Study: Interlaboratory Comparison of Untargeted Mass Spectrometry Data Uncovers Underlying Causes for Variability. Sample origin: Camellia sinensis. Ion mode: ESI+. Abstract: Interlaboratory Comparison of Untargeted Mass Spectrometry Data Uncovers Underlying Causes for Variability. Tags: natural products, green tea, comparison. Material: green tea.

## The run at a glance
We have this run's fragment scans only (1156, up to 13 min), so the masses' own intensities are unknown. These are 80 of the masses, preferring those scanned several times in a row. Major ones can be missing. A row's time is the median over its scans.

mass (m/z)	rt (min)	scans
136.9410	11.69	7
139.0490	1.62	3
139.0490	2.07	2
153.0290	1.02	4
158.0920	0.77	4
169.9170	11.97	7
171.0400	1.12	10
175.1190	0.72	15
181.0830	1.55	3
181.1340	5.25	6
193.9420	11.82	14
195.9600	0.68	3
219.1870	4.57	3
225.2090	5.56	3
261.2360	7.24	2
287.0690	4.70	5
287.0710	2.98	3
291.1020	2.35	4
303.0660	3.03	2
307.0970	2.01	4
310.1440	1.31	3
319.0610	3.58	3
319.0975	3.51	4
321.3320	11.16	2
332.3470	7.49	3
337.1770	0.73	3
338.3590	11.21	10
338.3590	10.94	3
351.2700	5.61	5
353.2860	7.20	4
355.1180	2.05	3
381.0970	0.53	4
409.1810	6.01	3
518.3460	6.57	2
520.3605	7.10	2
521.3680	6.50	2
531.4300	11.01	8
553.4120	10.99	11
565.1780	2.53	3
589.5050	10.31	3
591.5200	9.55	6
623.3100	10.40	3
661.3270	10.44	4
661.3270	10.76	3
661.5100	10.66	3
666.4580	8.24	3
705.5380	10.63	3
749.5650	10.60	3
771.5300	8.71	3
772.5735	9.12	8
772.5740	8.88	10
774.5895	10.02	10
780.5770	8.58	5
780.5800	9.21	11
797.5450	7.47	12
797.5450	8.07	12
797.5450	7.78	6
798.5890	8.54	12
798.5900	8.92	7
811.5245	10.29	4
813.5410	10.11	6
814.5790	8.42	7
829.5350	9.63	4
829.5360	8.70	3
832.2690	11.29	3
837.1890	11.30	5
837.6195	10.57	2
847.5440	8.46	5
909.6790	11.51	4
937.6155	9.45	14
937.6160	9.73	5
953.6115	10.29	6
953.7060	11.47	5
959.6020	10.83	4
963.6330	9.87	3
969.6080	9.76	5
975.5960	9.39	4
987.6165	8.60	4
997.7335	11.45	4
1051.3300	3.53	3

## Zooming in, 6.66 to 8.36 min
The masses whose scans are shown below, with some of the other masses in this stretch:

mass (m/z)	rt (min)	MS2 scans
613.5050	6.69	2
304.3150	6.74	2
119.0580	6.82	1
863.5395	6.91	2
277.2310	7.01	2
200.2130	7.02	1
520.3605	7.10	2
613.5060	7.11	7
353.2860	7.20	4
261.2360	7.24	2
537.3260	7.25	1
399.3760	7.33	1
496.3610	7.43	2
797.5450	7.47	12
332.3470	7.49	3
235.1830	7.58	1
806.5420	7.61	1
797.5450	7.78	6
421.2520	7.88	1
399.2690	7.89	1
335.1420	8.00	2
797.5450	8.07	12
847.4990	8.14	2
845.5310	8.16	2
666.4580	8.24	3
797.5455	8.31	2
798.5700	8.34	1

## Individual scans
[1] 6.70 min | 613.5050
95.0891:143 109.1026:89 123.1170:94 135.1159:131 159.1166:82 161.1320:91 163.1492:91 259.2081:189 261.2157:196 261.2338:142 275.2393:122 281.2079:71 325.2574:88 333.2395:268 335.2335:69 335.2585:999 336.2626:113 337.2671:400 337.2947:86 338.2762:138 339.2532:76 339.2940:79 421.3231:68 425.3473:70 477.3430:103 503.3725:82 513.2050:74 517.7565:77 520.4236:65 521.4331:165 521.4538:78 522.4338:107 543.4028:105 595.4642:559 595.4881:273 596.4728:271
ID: Ion formula probably C36H69O7+. A better scan would help confirm this.

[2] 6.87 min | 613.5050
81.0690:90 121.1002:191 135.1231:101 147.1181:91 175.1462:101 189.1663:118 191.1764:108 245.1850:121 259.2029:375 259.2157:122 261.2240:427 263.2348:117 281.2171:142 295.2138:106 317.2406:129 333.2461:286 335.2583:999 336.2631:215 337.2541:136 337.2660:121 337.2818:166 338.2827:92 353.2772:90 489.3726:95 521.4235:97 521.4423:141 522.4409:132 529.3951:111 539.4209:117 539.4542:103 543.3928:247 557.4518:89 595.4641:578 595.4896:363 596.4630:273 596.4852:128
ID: Ion formula probably C36H69O7+. A better scan would help confirm this.

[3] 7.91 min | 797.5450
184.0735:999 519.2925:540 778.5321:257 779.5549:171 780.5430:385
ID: Ion formula probably C41H79N2NaO9P+. This ion alone may not settle the call. Confidence 0.51.

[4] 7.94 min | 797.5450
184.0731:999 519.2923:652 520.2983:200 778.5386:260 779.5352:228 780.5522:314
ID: Ion formula probably C41H79N2NaO9P+. This ion alone may not settle the call.

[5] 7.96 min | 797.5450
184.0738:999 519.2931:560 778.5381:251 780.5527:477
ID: Ion formula probably C41H79N2NaO9P+. This ion alone may not settle the call.

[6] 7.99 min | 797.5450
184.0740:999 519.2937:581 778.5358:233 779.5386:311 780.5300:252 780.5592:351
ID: Ion formula probably C41H79N2NaO9P+. This ion alone may not settle the call.

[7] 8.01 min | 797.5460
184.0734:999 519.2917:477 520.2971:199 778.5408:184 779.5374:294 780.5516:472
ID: Ion formula probably C41H79N2NaO9P+. This ion alone may not settle the call. Confidence 0.63.
Fragment ions: 779.5374 = C41H77N2NaO8P+ (loss of H2O)

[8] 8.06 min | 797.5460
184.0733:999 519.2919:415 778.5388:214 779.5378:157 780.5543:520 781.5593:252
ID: Ion formula probably C41H79N2NaO9P+. This ion alone may not settle the call.

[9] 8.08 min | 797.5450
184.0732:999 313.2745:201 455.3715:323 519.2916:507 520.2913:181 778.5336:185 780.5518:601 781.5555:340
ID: Ion formula probably C41H79N2NaO9P+. This ion alone may not settle the call. Confidence 0.75.

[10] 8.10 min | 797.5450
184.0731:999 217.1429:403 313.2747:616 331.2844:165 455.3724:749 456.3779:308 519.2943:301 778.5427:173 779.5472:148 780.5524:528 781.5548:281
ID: Ion formula probably C41H79N2NaO9P+. This ion alone may not settle the call. Confidence 0.65.

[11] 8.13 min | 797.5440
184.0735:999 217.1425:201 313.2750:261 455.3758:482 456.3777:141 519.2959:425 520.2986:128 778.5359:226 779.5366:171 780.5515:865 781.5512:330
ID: Ion formula probably C41H79N2NaO9P+. This ion alone may not settle the call. Confidence 0.73.
Fragment ions: 779.5366 = C41H77N2NaO8P+ (loss of H2O)

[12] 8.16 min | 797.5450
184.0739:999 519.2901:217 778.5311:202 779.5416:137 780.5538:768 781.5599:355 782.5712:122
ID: Ion formula probably C41H79N2NaO9P+. This ion alone may not settle the call.

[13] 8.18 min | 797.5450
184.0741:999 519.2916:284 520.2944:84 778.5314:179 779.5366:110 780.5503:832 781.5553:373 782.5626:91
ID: Ion formula probably C41H79N2NaO9P+. This ion alone may not settle the call.

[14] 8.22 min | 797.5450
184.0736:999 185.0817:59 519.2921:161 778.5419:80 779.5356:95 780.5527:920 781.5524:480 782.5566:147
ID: Ion formula probably C41H79N2NaO9P+. This ion alone may not settle the call.

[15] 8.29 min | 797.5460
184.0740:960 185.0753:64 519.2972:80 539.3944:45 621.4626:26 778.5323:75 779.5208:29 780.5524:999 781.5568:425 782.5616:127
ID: Ion formula probably C41H79N2NaO9P+. This ion alone may not settle the call.

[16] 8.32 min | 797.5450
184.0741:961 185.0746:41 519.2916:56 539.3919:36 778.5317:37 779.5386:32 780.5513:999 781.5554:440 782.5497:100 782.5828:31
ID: Ion formula probably C41H79N2NaO9P+. This ion alone may not settle the call.

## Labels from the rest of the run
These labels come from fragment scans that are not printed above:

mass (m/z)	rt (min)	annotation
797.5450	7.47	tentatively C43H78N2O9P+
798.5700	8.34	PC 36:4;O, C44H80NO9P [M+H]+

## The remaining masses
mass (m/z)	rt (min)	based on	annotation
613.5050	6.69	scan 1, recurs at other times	tentatively C36H69O7+ (perhaps background, or a peak's tail)
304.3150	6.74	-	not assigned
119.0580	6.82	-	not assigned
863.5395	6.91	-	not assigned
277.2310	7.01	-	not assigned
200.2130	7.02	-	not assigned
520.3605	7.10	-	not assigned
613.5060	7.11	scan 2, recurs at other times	tentatively C36H69O7+ (perhaps background, or a peak's tail)
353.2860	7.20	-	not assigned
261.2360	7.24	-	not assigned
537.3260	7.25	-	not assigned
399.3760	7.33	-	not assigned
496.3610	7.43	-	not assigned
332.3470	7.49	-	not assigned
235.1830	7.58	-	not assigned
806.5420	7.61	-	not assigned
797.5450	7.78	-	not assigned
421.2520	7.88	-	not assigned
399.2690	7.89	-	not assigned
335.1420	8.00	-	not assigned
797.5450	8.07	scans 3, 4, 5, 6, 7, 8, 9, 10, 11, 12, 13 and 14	tentatively C41H79N2NaO9P+
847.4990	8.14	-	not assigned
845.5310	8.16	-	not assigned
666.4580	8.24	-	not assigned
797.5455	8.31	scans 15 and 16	tentatively C41H79N2NaO9P+